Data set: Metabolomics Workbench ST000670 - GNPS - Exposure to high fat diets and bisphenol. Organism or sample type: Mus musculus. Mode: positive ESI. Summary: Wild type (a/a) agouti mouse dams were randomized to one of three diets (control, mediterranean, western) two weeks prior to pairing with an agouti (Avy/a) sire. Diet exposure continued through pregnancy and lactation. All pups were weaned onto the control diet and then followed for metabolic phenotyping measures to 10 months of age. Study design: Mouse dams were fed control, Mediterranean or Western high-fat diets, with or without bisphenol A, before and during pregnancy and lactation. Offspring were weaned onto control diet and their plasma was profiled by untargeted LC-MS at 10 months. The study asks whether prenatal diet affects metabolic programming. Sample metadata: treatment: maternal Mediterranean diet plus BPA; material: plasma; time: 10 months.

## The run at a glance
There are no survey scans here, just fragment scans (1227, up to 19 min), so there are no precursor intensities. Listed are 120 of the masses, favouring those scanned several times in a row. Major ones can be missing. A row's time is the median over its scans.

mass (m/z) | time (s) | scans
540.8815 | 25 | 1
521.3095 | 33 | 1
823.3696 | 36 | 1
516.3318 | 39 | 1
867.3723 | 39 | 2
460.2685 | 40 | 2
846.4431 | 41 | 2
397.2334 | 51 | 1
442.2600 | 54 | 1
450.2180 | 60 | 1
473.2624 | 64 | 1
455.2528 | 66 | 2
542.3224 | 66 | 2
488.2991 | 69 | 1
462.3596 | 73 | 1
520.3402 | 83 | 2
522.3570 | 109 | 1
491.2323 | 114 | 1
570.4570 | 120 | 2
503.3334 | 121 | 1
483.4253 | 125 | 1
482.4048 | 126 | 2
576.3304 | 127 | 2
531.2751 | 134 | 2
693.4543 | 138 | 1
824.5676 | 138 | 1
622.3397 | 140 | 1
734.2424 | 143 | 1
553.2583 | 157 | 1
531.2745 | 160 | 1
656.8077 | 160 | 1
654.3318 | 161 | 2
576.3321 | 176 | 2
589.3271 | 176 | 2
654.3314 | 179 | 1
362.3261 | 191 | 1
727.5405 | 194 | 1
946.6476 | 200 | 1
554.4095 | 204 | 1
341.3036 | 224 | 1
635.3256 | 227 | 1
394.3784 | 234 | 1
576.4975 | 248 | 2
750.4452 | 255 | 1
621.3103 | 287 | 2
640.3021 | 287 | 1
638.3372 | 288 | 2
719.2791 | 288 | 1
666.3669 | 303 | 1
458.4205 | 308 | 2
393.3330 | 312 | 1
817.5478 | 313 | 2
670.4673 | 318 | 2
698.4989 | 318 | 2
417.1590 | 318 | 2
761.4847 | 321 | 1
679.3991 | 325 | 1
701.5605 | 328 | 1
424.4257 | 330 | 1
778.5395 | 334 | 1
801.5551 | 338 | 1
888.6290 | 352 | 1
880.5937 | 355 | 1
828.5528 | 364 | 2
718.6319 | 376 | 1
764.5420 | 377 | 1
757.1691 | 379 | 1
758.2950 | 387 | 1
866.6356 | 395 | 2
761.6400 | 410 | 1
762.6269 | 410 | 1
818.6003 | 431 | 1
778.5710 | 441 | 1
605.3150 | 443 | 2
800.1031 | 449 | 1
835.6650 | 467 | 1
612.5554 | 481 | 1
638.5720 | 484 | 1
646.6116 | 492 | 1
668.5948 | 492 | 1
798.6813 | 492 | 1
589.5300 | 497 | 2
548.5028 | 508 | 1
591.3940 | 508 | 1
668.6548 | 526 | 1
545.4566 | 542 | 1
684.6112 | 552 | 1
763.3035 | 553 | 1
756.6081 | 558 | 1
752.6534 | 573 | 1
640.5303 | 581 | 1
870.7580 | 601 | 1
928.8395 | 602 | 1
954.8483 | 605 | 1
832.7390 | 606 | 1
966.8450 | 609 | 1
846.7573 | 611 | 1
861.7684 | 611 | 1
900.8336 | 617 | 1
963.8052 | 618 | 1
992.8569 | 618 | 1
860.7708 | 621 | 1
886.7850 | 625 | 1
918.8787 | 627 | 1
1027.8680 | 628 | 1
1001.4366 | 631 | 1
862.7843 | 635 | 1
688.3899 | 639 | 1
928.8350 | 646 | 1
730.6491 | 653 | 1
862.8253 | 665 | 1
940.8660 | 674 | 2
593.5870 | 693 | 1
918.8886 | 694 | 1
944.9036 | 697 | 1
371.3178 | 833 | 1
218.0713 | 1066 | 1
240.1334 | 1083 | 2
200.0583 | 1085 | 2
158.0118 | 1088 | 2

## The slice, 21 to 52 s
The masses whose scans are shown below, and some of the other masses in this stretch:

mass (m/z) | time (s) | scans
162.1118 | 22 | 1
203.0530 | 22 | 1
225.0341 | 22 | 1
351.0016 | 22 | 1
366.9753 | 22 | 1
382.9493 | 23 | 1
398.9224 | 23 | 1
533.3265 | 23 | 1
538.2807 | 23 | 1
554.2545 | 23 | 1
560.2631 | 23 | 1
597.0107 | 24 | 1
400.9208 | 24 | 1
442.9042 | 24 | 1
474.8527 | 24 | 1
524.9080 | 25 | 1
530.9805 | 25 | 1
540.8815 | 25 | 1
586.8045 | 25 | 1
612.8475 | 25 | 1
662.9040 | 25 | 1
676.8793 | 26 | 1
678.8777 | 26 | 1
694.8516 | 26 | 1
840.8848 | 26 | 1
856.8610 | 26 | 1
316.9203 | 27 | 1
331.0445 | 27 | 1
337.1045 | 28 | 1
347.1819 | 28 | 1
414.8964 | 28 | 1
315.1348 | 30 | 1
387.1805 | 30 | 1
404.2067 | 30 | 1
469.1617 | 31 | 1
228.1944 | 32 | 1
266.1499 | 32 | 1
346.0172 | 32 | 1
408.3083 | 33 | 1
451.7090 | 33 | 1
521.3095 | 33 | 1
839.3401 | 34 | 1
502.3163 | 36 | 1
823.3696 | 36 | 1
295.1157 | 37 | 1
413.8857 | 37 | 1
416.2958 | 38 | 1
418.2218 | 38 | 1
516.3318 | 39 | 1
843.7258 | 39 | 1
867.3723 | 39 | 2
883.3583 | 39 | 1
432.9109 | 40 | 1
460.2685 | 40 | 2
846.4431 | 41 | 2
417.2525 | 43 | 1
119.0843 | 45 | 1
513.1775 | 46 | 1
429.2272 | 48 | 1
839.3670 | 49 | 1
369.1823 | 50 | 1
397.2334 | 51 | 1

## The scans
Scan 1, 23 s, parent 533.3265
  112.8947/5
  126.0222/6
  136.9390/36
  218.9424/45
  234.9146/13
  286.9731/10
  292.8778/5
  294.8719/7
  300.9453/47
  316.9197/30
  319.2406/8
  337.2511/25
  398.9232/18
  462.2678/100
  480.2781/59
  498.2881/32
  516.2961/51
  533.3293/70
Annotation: [M+NH4]+ of C26H45NO7S; a weak lead is Taurocholic acid, CC(CCC(=O)NCCS(=O)(=O)O)C1CCC2C3C(O)CC4CC(O)CCC4(C)C3CC(O)C12C or something close to it. Estimated probability 0.56. Likely class: Steroids and steroid derivatives.
Peak formulas, by exact mass:
  126.0222 C2H8NO3S+
  462.2678 C26H40NO4S+
  480.2781 C26H42NO5S+ (2 H2O + NH3 lost)
  498.2881 C26H44NO6S+ (H2O + NH3 lost)
  516.2961 C26H46NO7S+ (NH3 lost)
  533.3293 C26H49N2O7S+ precursor

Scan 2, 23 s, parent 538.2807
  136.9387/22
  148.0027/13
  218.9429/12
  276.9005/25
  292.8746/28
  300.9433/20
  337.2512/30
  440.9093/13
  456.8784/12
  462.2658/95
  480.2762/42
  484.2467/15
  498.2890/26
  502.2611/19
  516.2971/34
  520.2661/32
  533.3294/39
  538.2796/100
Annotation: Elutes with scan 1, and the two masses fit one molecule, C26H45NO7S, as [M+NH4]+ there and [M+Na]+ here. Likely Taurocholic acid, CC(CCC(=O)NCCS(=O)(=O)O)C1CCC2C3C(O)CC4CC(O)CCC4(C)C3CC(O)C12C or a close isomer (C26H45NO7S, [M+Na]+). Estimated probability 0.76. Likely class: Steroids and steroid derivatives.

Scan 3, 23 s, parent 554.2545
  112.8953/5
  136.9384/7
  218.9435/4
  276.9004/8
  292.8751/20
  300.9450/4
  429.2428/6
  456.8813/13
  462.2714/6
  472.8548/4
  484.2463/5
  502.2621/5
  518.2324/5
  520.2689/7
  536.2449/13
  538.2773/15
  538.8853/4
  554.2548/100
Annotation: Appears at about the same time as scan 2, and together they fit one molecule, C26H45NO7S, as [M+Na]+ there and [M+K]+ here. From this scan alone: Losses from the precursor: H2O to 536.2449, H2S to 520.2689, 2 H2O to 518.2324.

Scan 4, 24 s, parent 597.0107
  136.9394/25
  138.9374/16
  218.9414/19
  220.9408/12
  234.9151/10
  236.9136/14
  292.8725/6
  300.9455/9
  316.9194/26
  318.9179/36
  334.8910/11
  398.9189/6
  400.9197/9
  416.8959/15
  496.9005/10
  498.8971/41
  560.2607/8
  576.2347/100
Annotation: Likely inorganic or metal-containing ion. Estimated probability 0.80.

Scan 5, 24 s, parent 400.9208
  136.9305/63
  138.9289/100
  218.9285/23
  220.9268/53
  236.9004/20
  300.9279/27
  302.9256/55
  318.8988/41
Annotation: Likely inorganic or metal-containing ion. A better scan would help confirm this. Estimated probability 0.56.

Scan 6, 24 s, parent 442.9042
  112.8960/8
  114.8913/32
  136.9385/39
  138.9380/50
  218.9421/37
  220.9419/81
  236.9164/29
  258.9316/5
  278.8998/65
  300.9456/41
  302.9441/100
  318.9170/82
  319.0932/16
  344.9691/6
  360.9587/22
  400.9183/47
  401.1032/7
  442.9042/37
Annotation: Likely inorganic or metal-containing ion. Estimated probability 0.80.

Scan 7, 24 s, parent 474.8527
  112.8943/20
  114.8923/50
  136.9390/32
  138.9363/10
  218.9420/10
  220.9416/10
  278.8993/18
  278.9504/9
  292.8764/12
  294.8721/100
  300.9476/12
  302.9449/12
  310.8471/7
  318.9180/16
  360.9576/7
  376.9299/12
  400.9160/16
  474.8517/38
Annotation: Likely inorganic or metal-containing ion. Estimated probability 0.80.

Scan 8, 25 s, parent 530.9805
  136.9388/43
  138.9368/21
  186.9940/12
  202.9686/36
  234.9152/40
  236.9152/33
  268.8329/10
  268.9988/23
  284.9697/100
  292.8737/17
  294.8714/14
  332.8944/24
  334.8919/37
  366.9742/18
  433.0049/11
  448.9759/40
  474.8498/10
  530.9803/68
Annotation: Likely inorganic or metal-containing ion. Estimated probability 0.80.

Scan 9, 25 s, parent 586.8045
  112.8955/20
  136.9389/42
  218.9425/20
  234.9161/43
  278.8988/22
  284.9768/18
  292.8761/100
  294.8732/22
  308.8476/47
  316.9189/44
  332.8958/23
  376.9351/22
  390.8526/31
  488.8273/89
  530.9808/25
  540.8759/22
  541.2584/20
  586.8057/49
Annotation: Likely inorganic or metal-containing ion. Estimated probability 0.80.

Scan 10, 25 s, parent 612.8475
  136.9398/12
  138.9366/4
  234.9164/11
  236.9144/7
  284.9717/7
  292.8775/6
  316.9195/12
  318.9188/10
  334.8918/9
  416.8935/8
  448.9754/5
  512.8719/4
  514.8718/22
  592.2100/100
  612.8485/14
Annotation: Likely inorganic or metal-containing ion. A better scan would help confirm this. Estimated probability 0.77.

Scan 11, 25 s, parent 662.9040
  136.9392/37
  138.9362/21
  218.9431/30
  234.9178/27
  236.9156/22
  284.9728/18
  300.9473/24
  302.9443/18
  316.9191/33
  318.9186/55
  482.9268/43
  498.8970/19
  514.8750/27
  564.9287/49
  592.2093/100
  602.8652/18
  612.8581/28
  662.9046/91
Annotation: Likely inorganic or metal-containing ion. Estimated probability 0.80.

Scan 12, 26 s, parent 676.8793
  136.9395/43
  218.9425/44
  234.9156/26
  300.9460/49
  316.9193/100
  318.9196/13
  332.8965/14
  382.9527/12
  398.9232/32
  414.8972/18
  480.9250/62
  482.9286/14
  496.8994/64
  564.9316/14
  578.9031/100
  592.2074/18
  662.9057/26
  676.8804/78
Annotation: Likely inorganic or metal-containing ion. Estimated probability 0.80.

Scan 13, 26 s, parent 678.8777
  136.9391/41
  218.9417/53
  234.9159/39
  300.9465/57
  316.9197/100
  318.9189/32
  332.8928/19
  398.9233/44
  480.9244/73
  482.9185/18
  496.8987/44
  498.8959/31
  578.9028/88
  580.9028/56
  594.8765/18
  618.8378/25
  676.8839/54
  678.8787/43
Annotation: Likely inorganic or metal-containing ion. Estimated probability 0.80.

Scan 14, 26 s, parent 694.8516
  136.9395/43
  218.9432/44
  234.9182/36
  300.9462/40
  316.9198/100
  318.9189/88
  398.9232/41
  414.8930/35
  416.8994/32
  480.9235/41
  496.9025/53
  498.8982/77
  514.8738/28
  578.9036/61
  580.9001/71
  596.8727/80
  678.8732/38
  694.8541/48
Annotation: Likely inorganic or metal-containing ion. Estimated probability 0.80.

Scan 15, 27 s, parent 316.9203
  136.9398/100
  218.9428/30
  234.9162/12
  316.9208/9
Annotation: Reads as salt cluster ion (C4H9O8PNaK2+). Estimated probability 0.97.

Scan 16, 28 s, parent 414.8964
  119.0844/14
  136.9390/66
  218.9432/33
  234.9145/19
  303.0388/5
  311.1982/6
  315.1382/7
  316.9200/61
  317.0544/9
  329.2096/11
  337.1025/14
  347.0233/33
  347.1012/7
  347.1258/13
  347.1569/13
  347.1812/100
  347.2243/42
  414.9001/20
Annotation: Likely inorganic or metal-containing ion. A better scan would help confirm this. Estimated probability 0.58.

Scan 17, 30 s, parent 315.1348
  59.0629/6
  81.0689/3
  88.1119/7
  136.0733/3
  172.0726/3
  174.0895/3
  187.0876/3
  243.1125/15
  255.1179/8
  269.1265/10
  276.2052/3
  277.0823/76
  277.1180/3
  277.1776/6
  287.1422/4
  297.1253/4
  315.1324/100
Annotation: Ion formula probably C17H19N2O4+.

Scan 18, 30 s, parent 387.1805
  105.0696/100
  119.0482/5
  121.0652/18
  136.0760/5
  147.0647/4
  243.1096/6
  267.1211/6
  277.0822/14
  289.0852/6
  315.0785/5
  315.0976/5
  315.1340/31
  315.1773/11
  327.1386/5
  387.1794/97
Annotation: [M+H]+ of C22H26O6; best candidate, uncertain: Cc1ccc(C2OC3COC(c4ccc(C)cc4)OC3C(C(O)CO)O2)cc1. A better scan would help confirm this. Estimated probability 0.53.
Possible structures for C22H26O6 [M+H]+ (probability):
  Cc1ccc(C2OC3COC(c4ccc(C)cc4)OC3C(C(O)CO)O2)cc1 0.53
  something else 0.47
Peak formulas, by exact mass:
  105.0696 C8H9+
  119.0482 C8H7O+
  121.0652 C8H9O+
  147.0647 C6H11O4+
  267.1211 C14H19O5+
  289.0852 C19H13O3+
  387.1794 C22H27O6+ precursor

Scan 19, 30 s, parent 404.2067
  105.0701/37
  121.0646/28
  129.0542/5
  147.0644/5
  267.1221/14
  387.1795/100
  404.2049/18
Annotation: Elutes with scan 18, and the two masses fit one molecule, C22H26O6, as [M+H]+ there and [M+NH4]+ here. The ion is then C22H30NO6+.
Possible structures for C22H26O6 [M+NH4]+ (probability):
  Cc1ccc(C2OC3COC(c4ccc(C)cc4)OC3C(C(O)CO)O2)cc1 0.47
  Cc1cccc(C2OC3COC(c4cccc(C)c4)OC3C(C(O)CO)O2)c1 0.06
  Cc1ccccc1C1OC2COC(c3ccccc3C)OC2C(C(O)CO)O1 0.05
  Cc1ccc(C2OCC(C3OC(c4ccc(C)cc4)OC3C(O)CO)O2)cc1 0.04
  something else 0.38
Peak formulas, by exact mass:
  105.0701 C8H9+
  121.0646 C8H9O+
  129.0542 C6H9O3+
  147.0644 C6H11O4+
  267.1221 C14H19O5+
  387.1795 C22H27O6+ (NH3 lost)
  404.2049 C22H30NO6+ precursor

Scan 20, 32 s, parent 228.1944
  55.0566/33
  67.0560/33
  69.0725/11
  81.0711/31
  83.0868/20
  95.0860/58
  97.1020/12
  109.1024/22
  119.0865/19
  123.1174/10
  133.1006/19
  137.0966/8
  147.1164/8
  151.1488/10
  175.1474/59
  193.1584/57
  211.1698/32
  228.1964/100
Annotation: Ion formula C13H26NO2+; adduct and structure open. Estimated probability 1.00. Likely class: Fatty Acyls.
Peak formulas, by exact mass:
  95.0860 C7H11+
  97.1020 C7H13+
  119.0865 C9H11+
  123.1174 C9H15+
  133.1006 C10H13+
  147.1164 C11H15+
  151.1488 C11H19+ (C2H7NO2 lost)
  175.1474 C13H19+ (2 H2O + NH3 lost)
  193.1584 C13H21O+ (H2O + NH3 lost)
  211.1698 C13H23O2+ (NH3 lost)
  228.1964 C13H26NO2+ precursor

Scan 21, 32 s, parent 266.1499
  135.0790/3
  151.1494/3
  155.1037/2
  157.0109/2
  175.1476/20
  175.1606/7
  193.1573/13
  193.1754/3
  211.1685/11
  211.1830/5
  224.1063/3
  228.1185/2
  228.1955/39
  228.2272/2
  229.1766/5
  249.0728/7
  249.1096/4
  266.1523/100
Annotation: Ion formula probably C13H25KNO2+. This ion alone may not settle the call.

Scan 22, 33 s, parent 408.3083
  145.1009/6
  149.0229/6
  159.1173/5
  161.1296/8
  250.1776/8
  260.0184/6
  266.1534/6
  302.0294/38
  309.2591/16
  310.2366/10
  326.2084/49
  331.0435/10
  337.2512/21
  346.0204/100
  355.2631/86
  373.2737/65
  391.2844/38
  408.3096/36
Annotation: Ion formula C24H42NO4+; adduct and structure open. Estimated probability 0.93. Likely class: Steroids and steroid derivatives. A better scan would help confirm this.
Peak formulas, by exact mass:
  145.1009 C11H13+
  149.0229 C8H5O3+
  159.1173 C12H15+
  309.2591 C23H33+
  310.2366 C18H32NO3+ (C6H10O lost)
  337.2512 C24H33O+
  355.2631 C24H35O2+ (2 H2O + NH3 lost)
  373.2737 C24H37O3+ (H2O + NH3 lost)
  391.2844 C24H39O4+ (NH3 lost)
  408.3096 C24H42NO4+ precursor

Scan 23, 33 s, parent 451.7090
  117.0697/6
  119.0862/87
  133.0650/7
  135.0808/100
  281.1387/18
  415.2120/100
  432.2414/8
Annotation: Low-mass fragments fit 135.0808 C9H11O+, 119.0862 C9H11+, 117.0697 C9H9+.

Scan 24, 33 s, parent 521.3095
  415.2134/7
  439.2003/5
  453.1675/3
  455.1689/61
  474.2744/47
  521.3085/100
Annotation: Ion formula probably C24H50KO9+. This ion alone may not settle the call. Some main peaks are unassigned, so the spectrum may be mixed.

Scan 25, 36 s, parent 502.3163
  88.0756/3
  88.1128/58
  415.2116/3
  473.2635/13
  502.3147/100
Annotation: Low-mass fragments fit 88.1128 C5H14N+. Formula candidates: C29H44NO6+, score 0.29.

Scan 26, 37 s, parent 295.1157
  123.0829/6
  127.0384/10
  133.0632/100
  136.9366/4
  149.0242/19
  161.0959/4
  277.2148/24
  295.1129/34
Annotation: Losses from the precursor: C6H10O5 to 133.0632. Formula candidates: C13H20NaO6+, score 0.13.

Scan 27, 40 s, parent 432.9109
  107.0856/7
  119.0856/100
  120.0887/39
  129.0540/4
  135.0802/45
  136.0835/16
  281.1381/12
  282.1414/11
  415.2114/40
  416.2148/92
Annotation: Low-mass fragments fit 119.0856 C9H11+, 107.0856 C8H11+.

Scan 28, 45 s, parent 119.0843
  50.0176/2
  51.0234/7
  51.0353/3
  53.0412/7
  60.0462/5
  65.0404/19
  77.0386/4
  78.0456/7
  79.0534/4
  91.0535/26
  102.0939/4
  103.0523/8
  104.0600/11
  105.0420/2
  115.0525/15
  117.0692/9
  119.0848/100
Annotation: Losses from the precursor: C2H4 to 91.0535. Low-mass fragments fit 117.0692 C9H9+, 77.0386 C6H5+, 51.0234 C4H3+.

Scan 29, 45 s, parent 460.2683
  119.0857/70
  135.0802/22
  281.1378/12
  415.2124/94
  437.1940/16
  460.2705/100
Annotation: Ion formula probably C26H38NO6+. Estimated probability 0.59.
Peak formulas, by exact mass:
  119.0857 C9H11+
  135.0802 C9H11O+
  281.1378 C15H21O5+
  415.2124 C24H31O6+ (C2H7N lost)
  460.2705 C26H38NO6+ precursor

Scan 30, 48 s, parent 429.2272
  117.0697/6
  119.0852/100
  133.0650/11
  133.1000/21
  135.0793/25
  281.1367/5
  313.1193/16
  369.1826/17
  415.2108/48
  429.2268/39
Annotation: Ion formula probably C25H33O6+. Estimated probability 0.71.
Possible structures for C25H32O6 [M+H]+ (probability):
  Cc1ccc(C2OC3COC(c4ccc(C(C)C)cc4)OC3C(C(O)CO)O2)cc1C 0.09
  Cc1ccc(C2OCC3OC(c4ccc(C(C)C)cc4)OC(C(O)CO)C3O2)cc1C 0.05
  something else 0.86
Peak formulas, by exact mass:
  117.0697 C9H9+
  119.0852 C9H11+
  133.0650 C9H9O+
  133.1000 C10H13+
  135.0793 C9H11O+
  281.1367 C15H21O5+
  415.2108 C24H31O6+ (CH2 lost)
  429.2268 C25H33O6+ precursor

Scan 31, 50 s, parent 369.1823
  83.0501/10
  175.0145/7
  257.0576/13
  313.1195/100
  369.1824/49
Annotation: Ion formula probably C21H25N2O4+. Estimated probability 0.73.
Peak formulas, by exact mass:
  83.0501 C5H7O+
  313.1195 C17H17N2O4+ (C4H8 lost)
  369.1824 C21H25N2O4+ precursor

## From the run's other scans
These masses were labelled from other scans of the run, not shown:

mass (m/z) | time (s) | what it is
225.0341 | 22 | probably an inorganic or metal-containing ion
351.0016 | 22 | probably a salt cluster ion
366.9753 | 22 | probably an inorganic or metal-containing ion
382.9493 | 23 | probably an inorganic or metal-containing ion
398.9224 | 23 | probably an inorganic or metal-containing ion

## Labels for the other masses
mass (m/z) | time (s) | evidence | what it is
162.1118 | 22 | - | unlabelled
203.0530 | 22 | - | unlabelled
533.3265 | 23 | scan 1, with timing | probably [M+NH4]+ of the molecule that gives 538.2807 (likely Taurocholic acid or an isomer)
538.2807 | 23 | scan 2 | likely Taurocholic acid or an isomer, C26H45NO7S [M+Na]+
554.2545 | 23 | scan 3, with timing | probably [M+K]+ of the molecule that gives 538.2807 (likely Taurocholic acid or an isomer)
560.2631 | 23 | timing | probably [M+2Na-H]+ of the molecule that gives 538.2807 (likely Taurocholic acid or an isomer)
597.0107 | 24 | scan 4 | probably an inorganic or metal-containing ion
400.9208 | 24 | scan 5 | probably an inorganic or metal-containing ion
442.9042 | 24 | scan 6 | probably an inorganic or metal-containing ion
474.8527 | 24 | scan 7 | probably an inorganic or metal-containing ion
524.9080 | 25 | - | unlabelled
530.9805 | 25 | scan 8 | probably an inorganic or metal-containing ion
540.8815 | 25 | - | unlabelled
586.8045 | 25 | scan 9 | probably an inorganic or metal-containing ion
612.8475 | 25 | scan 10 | probably an inorganic or metal-containing ion
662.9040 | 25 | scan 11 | probably an inorganic or metal-containing ion
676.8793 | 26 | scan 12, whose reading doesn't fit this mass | unlabelled
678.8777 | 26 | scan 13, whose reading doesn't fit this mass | unlabelled
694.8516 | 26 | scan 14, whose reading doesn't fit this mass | unlabelled
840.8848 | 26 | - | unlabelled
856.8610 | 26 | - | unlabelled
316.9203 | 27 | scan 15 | probably a salt cluster ion
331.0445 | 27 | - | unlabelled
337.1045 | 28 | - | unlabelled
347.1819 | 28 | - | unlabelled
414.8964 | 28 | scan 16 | probably an inorganic or metal-containing ion
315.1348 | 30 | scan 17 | tentatively C17H19N2O4+
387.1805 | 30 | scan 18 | tentatively Cc1ccc(C2OC3COC(c4ccc(C)cc4)OC3C(C(O)CO)O2)cc1, C22H26O6 [M+H]+
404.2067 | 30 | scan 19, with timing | probably [M+NH4]+ of the molecule that gives 387.1805 (C22H26O6)
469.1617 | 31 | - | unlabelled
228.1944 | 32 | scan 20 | C13H26NO2+
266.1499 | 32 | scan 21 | tentatively C13H25KNO2+
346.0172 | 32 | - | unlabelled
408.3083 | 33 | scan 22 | probably C24H42NO4+
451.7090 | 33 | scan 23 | unlabelled
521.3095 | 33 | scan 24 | tentatively C24H50KO9+ (the spectrum may be mixed)
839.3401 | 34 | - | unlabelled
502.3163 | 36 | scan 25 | unlabelled
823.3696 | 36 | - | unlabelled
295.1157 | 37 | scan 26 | unlabelled
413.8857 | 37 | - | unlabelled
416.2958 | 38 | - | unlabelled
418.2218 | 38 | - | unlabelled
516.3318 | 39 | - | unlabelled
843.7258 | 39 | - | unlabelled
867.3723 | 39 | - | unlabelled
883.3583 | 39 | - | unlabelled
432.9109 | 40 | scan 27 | unlabelled
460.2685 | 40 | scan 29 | tentatively C26H38NO6+
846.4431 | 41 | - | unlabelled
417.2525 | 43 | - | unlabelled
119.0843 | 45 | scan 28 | unlabelled
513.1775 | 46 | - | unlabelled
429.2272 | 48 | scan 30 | tentatively C25H33O6+
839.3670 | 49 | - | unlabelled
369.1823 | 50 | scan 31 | tentatively C21H25N2O4+
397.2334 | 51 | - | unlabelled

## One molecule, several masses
- At 23 s, 4 masses probably come from one molecule, likely Taurocholic acid or an isomer (C26H45NO7S): 538.2807 [M+Na]+, 533.3265 [M+NH4]+, 554.2545 [M+K]+ and 560.2631 [M+2Na-H]+.
- At 30 s, 2 masses probably come from one molecule, tentatively Cc1ccc(C2OC3COC(c4ccc(C)cc4)OC3C(C(O)CO)O2)cc1 (C22H26O6): 387.1805 [M+H]+ and 404.2067 [M+NH4]+.